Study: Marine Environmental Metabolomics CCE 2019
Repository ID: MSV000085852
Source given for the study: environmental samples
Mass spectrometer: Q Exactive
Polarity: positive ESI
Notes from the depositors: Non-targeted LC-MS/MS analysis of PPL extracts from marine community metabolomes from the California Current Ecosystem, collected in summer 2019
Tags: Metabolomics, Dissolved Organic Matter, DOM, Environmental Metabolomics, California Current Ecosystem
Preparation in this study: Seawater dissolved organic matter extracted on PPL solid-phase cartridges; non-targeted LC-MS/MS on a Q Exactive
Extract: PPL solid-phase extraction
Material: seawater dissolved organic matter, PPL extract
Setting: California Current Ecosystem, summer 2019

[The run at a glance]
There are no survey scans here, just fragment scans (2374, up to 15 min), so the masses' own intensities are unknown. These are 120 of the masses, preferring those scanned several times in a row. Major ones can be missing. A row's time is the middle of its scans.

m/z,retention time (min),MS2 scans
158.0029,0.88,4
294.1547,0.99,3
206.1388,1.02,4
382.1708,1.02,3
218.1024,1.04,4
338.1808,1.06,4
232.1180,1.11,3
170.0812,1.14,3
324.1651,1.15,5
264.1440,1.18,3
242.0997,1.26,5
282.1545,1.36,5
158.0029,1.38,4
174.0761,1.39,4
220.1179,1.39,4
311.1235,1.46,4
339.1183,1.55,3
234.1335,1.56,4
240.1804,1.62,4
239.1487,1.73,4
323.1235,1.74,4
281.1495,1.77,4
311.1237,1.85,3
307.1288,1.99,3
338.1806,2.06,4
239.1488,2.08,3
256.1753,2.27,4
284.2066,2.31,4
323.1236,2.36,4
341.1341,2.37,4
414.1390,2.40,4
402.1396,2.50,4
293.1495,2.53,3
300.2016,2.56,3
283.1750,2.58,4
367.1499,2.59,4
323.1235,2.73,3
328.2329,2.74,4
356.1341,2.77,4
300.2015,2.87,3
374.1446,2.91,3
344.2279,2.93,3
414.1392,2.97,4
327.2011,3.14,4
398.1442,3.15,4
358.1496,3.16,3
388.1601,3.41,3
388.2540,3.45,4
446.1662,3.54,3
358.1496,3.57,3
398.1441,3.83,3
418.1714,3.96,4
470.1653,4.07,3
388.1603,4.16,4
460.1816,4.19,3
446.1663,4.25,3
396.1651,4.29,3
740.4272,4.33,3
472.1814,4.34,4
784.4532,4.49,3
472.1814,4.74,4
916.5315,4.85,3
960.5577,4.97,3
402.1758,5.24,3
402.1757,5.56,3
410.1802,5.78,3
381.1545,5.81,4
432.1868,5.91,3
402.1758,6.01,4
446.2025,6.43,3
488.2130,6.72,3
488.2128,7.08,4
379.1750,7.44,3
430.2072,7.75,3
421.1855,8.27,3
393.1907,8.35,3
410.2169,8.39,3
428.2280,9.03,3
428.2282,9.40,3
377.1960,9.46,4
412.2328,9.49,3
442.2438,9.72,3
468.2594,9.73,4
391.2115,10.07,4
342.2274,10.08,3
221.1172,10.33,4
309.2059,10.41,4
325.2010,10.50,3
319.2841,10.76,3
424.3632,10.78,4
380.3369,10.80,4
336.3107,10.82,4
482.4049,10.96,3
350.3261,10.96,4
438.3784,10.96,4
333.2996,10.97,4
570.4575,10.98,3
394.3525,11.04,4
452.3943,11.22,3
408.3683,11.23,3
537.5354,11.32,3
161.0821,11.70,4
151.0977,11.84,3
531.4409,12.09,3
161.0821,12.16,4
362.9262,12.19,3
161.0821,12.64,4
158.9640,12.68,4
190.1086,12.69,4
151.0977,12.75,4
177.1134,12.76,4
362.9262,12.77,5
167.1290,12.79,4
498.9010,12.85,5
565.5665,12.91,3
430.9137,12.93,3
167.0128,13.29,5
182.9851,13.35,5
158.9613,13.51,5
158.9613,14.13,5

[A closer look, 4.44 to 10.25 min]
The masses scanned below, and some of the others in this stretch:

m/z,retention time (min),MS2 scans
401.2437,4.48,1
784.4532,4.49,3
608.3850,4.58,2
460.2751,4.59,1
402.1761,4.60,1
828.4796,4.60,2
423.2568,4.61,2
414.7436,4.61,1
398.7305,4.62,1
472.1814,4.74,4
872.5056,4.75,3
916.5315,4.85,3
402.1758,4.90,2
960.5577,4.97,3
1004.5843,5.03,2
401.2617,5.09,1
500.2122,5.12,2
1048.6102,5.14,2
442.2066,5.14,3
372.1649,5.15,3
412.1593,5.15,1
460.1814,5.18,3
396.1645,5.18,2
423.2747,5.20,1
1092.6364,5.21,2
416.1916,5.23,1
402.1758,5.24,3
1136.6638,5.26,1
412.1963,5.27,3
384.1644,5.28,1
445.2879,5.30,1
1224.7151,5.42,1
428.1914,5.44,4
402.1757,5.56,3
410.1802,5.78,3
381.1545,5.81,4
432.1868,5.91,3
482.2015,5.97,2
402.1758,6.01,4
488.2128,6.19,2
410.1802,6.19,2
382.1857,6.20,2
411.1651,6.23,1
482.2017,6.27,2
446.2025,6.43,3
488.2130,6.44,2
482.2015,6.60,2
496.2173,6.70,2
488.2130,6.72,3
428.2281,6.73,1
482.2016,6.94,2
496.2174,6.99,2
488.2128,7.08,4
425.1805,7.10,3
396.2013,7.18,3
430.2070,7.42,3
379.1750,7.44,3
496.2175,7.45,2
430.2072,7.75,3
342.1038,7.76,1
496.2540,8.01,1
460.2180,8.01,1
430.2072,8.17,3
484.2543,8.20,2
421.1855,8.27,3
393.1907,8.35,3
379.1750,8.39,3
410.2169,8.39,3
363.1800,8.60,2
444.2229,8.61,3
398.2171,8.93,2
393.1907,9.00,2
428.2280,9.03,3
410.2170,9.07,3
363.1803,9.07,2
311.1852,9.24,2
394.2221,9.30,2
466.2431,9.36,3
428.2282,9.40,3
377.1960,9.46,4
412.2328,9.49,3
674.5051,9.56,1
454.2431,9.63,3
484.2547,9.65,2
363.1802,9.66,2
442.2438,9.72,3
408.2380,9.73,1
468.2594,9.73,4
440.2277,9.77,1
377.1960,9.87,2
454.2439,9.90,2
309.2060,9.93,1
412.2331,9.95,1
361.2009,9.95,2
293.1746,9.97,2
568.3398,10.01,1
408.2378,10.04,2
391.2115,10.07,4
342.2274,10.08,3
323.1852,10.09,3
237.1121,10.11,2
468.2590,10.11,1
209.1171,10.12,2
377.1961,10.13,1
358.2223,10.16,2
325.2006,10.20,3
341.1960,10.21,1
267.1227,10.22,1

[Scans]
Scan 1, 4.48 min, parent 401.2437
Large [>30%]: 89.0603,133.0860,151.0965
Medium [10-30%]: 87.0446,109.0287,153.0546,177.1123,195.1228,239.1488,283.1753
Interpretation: Small ions: 153.0546 C8H9O3+, 133.0860 C6H13O3+, 109.0287 C6H5O2+, 89.0603 C4H9O2+, 87.0446 C4H7O2+.

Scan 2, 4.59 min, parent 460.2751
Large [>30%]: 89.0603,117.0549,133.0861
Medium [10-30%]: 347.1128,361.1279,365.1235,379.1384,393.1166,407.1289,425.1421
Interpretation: C19H42NO11+; most likely C19H38O11 as [M+NH4]+. No structure assigned. Class: Carboxylic acids and derivatives.
Peaks: 133.0861 C6H13O3+; 117.0549 C5H9O3+; 89.0603 C4H9O2+
Structure candidates for C19H38O11 [M+NH4]+, most likely first: COC(=O)COCCOCCOCCOCCOCCOCCOCCOCCO, p=23%; O=C(O)CCOCCOCCOCCOCCOCCOCCOCCOCCO, p=7%; not listed, p=70%

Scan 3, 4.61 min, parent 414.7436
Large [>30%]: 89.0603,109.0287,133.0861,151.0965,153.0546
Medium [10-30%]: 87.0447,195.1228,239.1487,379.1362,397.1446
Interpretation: Small ions: 133.0861 C6H13O3+, 109.0287 C6H5O2+, 89.0603 C4H9O2+, 87.0447 C4H7O2+.

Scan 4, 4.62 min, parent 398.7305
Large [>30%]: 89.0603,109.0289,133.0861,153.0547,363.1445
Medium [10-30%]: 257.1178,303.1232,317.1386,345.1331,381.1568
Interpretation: Small ions: 153.0547 C8H9O3+, 133.0861 C6H13O3+, 109.0289 C6H5O2+, 89.0603 C4H9O2+.

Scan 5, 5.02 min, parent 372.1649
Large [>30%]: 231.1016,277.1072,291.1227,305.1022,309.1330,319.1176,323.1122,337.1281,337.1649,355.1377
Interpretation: C17H26NO8+; most likely C17H22O8 as [M+NH4]+. No structure assigned.

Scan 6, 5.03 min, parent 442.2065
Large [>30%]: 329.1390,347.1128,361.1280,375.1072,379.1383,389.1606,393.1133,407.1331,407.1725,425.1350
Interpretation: C21H32NO9+; most likely C21H28O9 as [M+NH4]+. No structure assigned.

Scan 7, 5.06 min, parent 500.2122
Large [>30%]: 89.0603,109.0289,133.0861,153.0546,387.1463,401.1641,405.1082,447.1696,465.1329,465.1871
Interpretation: Composition C23H34NO11+; not identified further.

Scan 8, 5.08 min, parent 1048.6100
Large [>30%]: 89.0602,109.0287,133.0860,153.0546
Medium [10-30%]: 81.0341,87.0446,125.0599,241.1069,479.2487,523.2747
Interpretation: Small ions: 133.0860 C6H13O3+, 125.0599 C7H9O2+, 109.0287 C6H5O2+, 89.0602 C4H9O2+, 87.0446 C4H7O2+, 81.0341 C5H5O+.

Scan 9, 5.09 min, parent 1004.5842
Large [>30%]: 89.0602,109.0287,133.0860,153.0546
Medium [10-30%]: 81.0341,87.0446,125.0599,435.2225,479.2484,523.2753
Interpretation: Small ions: 133.0860 C6H13O3+, 125.0599 C7H9O2+, 109.0287 C6H5O2+, 89.0602 C4H9O2+, 87.0446 C4H7O2+, 81.0341 C5H5O+.

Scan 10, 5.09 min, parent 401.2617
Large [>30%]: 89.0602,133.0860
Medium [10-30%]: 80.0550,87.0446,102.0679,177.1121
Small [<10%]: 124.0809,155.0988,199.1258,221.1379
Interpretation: Small ions: 133.0860 C6H13O3+, 89.0602 C4H9O2+, 87.0446 C4H7O2+.

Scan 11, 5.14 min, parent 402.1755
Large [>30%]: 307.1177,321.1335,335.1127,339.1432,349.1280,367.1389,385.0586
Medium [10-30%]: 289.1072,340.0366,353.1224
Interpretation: C18H28NO9+; most likely C18H24O9 as [M+NH4]+. No structure assigned.
Peaks: 367.1389 C18H23O8+; 335.1127 C17H19O7+; 321.1335 C17H21O6+; 307.1177 C16H19O6+; 289.1072 C16H17O5+

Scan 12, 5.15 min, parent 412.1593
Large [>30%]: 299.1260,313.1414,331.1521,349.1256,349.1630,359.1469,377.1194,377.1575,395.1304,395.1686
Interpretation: Composition C19H26NO9+; not identified further. A better scan would help confirm this.

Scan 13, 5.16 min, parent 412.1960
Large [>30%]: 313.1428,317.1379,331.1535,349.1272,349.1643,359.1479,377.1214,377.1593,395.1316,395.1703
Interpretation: Composition C20H30NO8+; not identified further. A better scan would help confirm this.

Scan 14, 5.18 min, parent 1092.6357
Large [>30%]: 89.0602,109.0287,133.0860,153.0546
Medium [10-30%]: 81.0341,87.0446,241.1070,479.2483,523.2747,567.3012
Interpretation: Small ions: 153.0546 C8H9O3+, 133.0860 C6H13O3+, 109.0287 C6H5O2+, 89.0602 C4H9O2+, 87.0446 C4H7O2+, 81.0341 C5H5O+.

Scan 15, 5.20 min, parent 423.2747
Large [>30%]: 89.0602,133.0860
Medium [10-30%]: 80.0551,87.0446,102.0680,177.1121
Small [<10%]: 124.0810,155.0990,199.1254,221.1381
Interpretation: Small ions: 133.0860 C6H13O3+, 89.0602 C4H9O2+, 87.0446 C4H7O2+. Ranked ion formulas (unconfirmed): C24H39O6+, score 0.33.

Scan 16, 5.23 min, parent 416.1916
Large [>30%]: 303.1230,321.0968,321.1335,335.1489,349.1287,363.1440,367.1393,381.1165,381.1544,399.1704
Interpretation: C19H30NO9+; most likely C19H26O9 as [M+NH4]+. No structure assigned.
Peaks: 367.1393 C18H23O8+; 363.1440 C19H23O7+; 349.1287 C18H21O7+; 321.1335 C17H21O6+; 303.1230 C17H19O5+

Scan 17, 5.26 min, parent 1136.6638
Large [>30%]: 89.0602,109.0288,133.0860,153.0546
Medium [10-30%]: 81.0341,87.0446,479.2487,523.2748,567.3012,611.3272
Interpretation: Small ions: 133.0860 C6H13O3+, 109.0288 C6H5O2+, 89.0602 C4H9O2+, 87.0446 C4H7O2+, 81.0341 C5H5O+.

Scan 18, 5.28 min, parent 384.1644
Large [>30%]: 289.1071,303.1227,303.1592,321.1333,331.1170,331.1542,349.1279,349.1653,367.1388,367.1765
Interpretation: Composition C18H26NO8+; not identified further.

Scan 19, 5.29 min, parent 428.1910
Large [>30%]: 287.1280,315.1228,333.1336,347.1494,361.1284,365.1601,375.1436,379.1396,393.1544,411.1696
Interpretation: C20H30NO9+; most likely C20H26O9 as [M+NH4]+. No structure assigned.
Peaks: 379.1396 C19H23O8+; 365.1601 C19H25O7+; 361.1284 C19H21O7+; 347.1494 C19H23O6+; 333.1336 C18H21O6+; 315.1228 C18H19O5+; 287.1280 C17H19O4+

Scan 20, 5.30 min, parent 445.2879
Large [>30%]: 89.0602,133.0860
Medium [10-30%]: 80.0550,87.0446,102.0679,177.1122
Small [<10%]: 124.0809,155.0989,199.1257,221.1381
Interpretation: Small ions: 133.0860 C6H13O3+, 89.0602 C4H9O2+, 87.0446 C4H7O2+.

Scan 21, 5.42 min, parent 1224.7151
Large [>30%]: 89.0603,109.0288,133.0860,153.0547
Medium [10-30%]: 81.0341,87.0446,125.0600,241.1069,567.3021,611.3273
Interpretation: Small ions: 153.0547 C8H9O3+, 133.0860 C6H13O3+, 125.0600 C7H9O2+, 109.0288 C6H5O2+, 89.0603 C4H9O2+, 87.0446 C4H7O2+, 81.0341 C5H5O+.

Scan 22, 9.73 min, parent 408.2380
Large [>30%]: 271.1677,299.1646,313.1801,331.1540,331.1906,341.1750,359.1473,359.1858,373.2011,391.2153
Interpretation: Tentatively COc1c(C(C)C)c(O)c(O)c2c1C(OC)C1OC(=O)C23CCCC(C)(C)C13 or a related isomer (C22H30O6, [M+NH4]+).
Peaks: 373.2011 C22H29O5+; 359.1858 C21H27O5+; 341.1750 C21H25O4+; 331.1906 C20H27O4+; 313.1801 C20H25O3+; 299.1646 C19H23O3+

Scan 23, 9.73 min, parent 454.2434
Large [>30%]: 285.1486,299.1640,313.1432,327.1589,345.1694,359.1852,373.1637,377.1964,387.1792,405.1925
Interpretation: C23H36NO8+; most likely C23H32O8 as [M+NH4]+. No structure assigned.

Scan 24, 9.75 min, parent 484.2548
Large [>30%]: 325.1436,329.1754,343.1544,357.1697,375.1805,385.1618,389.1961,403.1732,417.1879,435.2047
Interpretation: Composition C24H38NO9+; not identified further.
Peaks: 389.1961 C22H29O6+; 375.1805 C21H27O6+; 357.1697 C21H25O5+

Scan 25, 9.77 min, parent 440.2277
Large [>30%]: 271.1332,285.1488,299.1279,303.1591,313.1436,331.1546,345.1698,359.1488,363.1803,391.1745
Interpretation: C22H34NO8+; most likely C22H30O8 as [M+NH4]+. No structure assigned.
Peaks: 345.1698 C20H25O5+; 331.1546 C19H23O5+; 313.1436 C19H21O4+; 303.1591 C18H23O4+

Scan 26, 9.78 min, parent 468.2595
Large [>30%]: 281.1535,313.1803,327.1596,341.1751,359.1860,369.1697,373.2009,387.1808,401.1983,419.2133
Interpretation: Composition C24H38NO8+; not identified further.

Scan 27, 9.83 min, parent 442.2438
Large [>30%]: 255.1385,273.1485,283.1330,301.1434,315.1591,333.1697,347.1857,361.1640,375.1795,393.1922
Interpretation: C22H36NO8+; most likely C22H32O8 as [M+NH4]+. No structure assigned.

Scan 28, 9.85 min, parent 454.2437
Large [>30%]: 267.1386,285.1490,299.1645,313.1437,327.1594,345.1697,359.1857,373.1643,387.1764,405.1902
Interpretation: Composition C23H36NO8+; not identified further.

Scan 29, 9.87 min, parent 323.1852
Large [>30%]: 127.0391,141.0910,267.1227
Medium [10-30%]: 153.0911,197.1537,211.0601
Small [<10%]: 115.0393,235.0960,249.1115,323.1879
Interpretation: C18H27O5+; most likely C18H26O5 as [M+H]+. No structure assigned.
Peaks: 323.1879 precursor; 267.1227 C14H19O5+; 211.0601 C10H11O5+; 197.1537 C12H21O2+; 153.0911 C9H13O2+; 141.0910 C8H13O2+; 127.0391 C6H7O3+

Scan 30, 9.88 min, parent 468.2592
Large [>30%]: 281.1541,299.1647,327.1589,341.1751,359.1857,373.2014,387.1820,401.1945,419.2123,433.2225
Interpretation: C24H38NO8+; most likely C24H34O8 as [M+NH4]+. No structure assigned.

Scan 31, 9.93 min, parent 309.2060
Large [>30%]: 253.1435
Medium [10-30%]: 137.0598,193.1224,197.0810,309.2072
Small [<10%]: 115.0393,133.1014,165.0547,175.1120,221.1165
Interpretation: C18H29O4+; most likely C18H28O4 as [M+H]+. No structure assigned.
Peaks: 309.2072 precursor; 253.1435 C14H21O4+; 197.0810 C10H13O4+; 193.1224 C12H17O2+; 175.1120 C12H15O+; 165.0547 C9H9O3+; 137.0598 C8H9O2+; 133.1014 C10H13+; 115.0393 C5H7O3+

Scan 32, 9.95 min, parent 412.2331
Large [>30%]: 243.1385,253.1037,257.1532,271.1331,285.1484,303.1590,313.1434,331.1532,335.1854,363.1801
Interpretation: C21H34NO7+; most likely C21H30O7 as [M+NH4]+. No structure assigned.

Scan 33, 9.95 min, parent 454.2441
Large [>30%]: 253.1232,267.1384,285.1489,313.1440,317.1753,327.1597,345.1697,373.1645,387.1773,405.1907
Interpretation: C23H36NO8+; most likely C23H32O8 as [M+NH4]+. No structure assigned.

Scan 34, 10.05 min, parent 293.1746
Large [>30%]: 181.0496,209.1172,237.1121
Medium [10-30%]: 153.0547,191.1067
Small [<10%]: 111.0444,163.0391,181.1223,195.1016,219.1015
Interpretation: C17H25O4+; most likely C17H24O4 as [M+H]+. No structure assigned.
Peaks: 237.1121 C13H17O4+; 219.1015 C13H15O3+; 209.1172 C12H17O3+; 195.1016 C11H15O3+; 191.1067 C12H15O2+; 181.0496 C9H9O4+; 163.0391 C9H7O3+; 153.0547 C8H9O3+; 111.0444 C6H7O2+

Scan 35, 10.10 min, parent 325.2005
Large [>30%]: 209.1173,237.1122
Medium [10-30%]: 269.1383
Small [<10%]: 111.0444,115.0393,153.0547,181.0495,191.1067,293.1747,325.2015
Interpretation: C18H29O5+; most likely C18H28O5 as [M+H]+. No structure assigned.
Peaks: 325.2015 precursor; 269.1383 C14H21O5+; 237.1122 C13H17O4+; 209.1173 C12H17O3+; 191.1067 C12H15O2+; 181.0495 C9H9O4+; 153.0547 C8H9O3+; 111.0444 C6H7O2+

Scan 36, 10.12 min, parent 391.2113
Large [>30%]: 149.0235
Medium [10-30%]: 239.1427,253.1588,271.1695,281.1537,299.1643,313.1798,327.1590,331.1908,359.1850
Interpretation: C22H31O6+; most likely C22H30O6 as [M+H]+. No structure assigned.
Peaks: 331.1908 C20H27O4+; 299.1643 C19H23O3+; 281.1537 C19H21O2+; 271.1695 C18H23O2+; 253.1588 C18H21O+; 149.0235 C8H5O3+

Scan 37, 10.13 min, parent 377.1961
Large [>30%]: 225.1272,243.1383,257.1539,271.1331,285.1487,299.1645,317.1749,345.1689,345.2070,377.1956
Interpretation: C21H29O6+; most likely C21H28O6 as [M+H]+. No structure assigned.
Peaks: 377.1956 precursor; 317.1749 C19H25O4+; 299.1645 C19H23O3+; 285.1487 C18H21O3+; 271.1331 C17H19O3+; 257.1539 C17H21O2+; 243.1383 C16H19O2+; 225.1272 C16H17O+

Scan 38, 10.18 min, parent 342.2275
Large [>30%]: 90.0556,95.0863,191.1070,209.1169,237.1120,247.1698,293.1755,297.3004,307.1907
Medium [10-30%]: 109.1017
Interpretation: Composition C18H32NO5+; not identified further. A better scan would help confirm this.
Peaks: 307.1907 C18H27O4+; 293.1755 C17H25O4+; 247.1698 C16H23O2+; 109.1017 C8H13+; 95.0863 C7H11+

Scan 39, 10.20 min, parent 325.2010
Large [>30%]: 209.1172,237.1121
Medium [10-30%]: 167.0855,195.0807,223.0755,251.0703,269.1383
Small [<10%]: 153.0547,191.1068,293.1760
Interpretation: C18H29O5+; most likely C18H28O5 as [M+H]+. No structure assigned.
Peaks: 293.1760 C17H25O4+; 269.1383 C14H21O5+; 237.1121 C13H17O4+; 209.1172 C12H17O3+; 191.1068 C12H15O2+; 167.0855 C13H11+; 153.0547 C8H9O3+

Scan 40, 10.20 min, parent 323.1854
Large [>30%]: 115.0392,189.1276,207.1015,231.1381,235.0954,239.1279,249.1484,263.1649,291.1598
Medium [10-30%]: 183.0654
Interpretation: C18H27O5+; most likely C18H26O5 as [M+H]+. No structure assigned.
Peaks: 291.1598 C17H23O4+; 263.1649 C16H23O3+; 249.1484 C15H21O3+; 239.1279 C13H19O4+; 231.1381 C15H19O2+; 207.1015 C12H15O3+; 189.1276 C13H17O+; 183.0654 C9H11O4+; 115.0392 C5H7O3+

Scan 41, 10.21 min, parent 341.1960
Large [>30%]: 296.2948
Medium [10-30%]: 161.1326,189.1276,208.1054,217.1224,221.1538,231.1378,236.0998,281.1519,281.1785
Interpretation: Ion formula probably C18H29O6+. This ion alone may not settle the call.

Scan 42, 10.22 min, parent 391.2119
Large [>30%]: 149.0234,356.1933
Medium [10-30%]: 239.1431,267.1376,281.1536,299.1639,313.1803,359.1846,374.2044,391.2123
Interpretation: C22H31O6+; most likely C22H30O6 as [M+H]+. No structure assigned.
Peaks: 391.2123 precursor; 313.1803 C20H25O3+; 281.1536 C19H21O2+; 239.1431 C17H19O+; 149.0234 C8H5O3+

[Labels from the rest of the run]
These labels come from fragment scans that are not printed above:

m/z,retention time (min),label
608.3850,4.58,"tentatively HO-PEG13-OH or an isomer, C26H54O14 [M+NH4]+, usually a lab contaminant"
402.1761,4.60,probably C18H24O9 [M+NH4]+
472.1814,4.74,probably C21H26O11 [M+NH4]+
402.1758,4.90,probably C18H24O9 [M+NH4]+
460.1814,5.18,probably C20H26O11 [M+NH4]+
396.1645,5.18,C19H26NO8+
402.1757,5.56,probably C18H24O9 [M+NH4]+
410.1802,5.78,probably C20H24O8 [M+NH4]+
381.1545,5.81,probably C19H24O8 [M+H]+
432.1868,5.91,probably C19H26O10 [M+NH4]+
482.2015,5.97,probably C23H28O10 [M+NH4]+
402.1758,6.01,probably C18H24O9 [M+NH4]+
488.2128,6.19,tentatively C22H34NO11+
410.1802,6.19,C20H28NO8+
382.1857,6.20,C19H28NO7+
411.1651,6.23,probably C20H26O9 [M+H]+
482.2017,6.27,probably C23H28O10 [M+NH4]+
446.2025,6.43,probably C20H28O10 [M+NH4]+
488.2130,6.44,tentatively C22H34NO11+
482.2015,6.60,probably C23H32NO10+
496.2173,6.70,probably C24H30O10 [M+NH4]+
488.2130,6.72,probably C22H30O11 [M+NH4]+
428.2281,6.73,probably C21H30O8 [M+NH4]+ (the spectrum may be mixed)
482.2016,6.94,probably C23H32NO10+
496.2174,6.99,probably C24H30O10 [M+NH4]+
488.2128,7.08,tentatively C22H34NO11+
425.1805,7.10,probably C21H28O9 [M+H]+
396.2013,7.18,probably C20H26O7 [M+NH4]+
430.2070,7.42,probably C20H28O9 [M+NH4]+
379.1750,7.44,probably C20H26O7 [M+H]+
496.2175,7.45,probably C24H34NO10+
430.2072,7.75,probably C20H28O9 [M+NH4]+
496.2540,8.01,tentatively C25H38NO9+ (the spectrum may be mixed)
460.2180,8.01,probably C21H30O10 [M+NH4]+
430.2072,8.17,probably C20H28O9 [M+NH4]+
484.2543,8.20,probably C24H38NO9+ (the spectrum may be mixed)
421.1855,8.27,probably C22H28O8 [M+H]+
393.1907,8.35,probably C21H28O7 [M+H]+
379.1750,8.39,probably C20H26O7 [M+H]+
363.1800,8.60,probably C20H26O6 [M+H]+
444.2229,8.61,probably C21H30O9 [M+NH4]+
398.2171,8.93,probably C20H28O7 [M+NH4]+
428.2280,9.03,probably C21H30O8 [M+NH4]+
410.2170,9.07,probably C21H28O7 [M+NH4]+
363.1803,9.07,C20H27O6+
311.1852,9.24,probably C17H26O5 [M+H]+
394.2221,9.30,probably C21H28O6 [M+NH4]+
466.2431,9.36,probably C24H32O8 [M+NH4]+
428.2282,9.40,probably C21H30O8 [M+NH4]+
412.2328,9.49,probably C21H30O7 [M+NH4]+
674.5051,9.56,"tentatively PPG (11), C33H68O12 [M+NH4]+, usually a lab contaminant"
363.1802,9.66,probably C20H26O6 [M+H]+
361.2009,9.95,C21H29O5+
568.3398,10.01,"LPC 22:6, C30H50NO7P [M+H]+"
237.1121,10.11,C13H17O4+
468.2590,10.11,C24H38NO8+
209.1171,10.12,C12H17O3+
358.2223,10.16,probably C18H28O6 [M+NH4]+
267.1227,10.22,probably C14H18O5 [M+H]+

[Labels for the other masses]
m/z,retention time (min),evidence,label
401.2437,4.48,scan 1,unlabelled
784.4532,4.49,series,"probably a PEG-type polymer or detergent, in a series 44.026 Da apart in neutral mass"
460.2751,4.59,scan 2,"probably C19H38O11 [M+NH4]+, in a PEG-type series, so probably a contaminant"
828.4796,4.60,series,"probably a PEG-type polymer or detergent, in a series 44.026 Da apart in neutral mass"
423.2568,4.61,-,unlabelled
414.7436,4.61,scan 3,unlabelled
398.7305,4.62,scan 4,unlabelled
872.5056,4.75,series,"probably a PEG-type polymer or detergent, in a series 44.026 Da apart in neutral mass"
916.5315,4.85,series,"probably a PEG-type polymer or detergent, in a series 44.026 Da apart in neutral mass"
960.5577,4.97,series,"probably a PEG-type polymer or detergent, in a series 44.026 Da apart in neutral mass"
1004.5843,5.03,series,"probably a PEG-type polymer or detergent, in a series 44.026 Da apart in neutral mass"
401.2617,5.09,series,"probably a PEG-type polymer or detergent, in a series 44.026 Da apart in neutral mass"
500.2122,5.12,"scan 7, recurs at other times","probably C23H34NO11+ (perhaps background, or a peak's tail)"
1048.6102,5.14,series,"probably a PEG-type polymer or detergent, in a series 44.026 Da apart in neutral mass"
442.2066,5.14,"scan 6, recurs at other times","probably C21H28O9 [M+NH4]+ (perhaps background, or a peak's tail)"
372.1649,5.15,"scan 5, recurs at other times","probably C17H22O8 [M+NH4]+ (perhaps background, or a peak's tail)"
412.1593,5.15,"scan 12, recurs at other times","probably C19H26NO9+ (perhaps background, or a peak's tail)"
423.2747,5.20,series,"probably a PEG-type polymer or detergent, in a series 44.026 Da apart in neutral mass"
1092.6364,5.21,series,"probably a PEG-type polymer or detergent, in a series 44.026 Da apart in neutral mass"
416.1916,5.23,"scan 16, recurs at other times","probably C19H26O9 [M+NH4]+ (perhaps background, or a peak's tail)"
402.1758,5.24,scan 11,probably C18H24O9 [M+NH4]+
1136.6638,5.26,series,"probably a PEG-type polymer or detergent, in a series 44.026 Da apart in neutral mass"
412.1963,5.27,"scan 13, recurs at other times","probably C20H30NO8+ (perhaps background, or a peak's tail)"
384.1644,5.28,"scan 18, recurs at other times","probably C18H26NO8+ (perhaps background, or a peak's tail)"
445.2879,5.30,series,"probably a PEG-type polymer or detergent, in a series 44.026 Da apart in neutral mass"
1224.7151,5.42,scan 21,unlabelled
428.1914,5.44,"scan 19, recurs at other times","probably C20H26O9 [M+NH4]+ (perhaps background, or a peak's tail)"
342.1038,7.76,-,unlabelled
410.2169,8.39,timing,probably [M+NH4]+ of the molecule that gives 393.1907 (C21H28O7)
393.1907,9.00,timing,probably [M+H-H2O]+ of the molecule that gives 428.2280 (C21H30O8)
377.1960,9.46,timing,probably [M+H-H2O]+ of the molecule that gives 412.2328 (C21H30O7)
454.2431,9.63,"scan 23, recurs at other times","probably C23H32O8 [M+NH4]+ (perhaps background, or a peak's tail)"
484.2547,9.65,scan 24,C24H38NO9+
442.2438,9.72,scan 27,probably C22H32O8 [M+NH4]+
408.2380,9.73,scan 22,"tentatively COc1c(C(C)C)c(O)c(O)c2c1C(OC)C1OC(=O)C23CCCC(C)(C)C13 or an isomer, C22H30O6 [M+NH4]+"
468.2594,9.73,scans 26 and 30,probably C24H34O8 [M+NH4]+
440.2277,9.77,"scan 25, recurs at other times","probably C22H30O8 [M+NH4]+ (perhaps background, or a peak's tail)"
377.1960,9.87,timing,probably [M+H-H2O]+ of the molecule that gives 412.2331 (C21H30O7)
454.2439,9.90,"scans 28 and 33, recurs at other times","probably C23H32O8 [M+NH4]+ (perhaps background, or a peak's tail)"
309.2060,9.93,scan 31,probably C18H28O4 [M+H]+
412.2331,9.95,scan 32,probably C21H30O7 [M+NH4]+
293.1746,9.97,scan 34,probably C17H24O4 [M+H]+
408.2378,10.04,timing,probably [M+NH4]+ of the molecule that gives 391.2115 (C22H30O6)
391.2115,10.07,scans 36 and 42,probably C22H30O6 [M+H]+
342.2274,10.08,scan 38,probably C18H32NO5+
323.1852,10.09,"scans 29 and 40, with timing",probably [M+H-H2O]+ of the molecule that gives 358.2223 (C18H28O6)
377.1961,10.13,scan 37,probably C21H28O6 [M+H]+
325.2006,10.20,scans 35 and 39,probably C18H28O5 [M+H]+
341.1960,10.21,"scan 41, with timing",probably [M+H]+ of the molecule that gives 358.2223 (C18H28O6)

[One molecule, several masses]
- At 8.35 min, 2 masses probably come from one molecule, C21H28O7: 393.1907 [M+H]+ and 410.2169 [M+NH4]+.
- At 9.03 min, 2 masses probably come from one molecule, C21H30O8: 428.2280 [M+NH4]+ and 393.1907 [M+H-H2O]+.
- At 9.49 min, 2 masses probably come from one molecule, C21H30O7: 412.2328 [M+NH4]+ and 377.1960 [M+H-H2O]+.
- At 9.95 min, 2 masses probably come from one molecule, C21H30O7: 412.2331 [M+NH4]+ and 377.1960 [M+H-H2O]+.
- At 10.07 min, 2 masses probably come from one molecule, C22H30O6: 391.2115 [M+H]+ and 408.2378 [M+NH4]+.
- At 10.16 min, 3 masses probably come from one molecule, C18H28O6: 358.2223 [M+NH4]+, 341.1960 [M+H]+ and 323.1852 [M+H-H2O]+.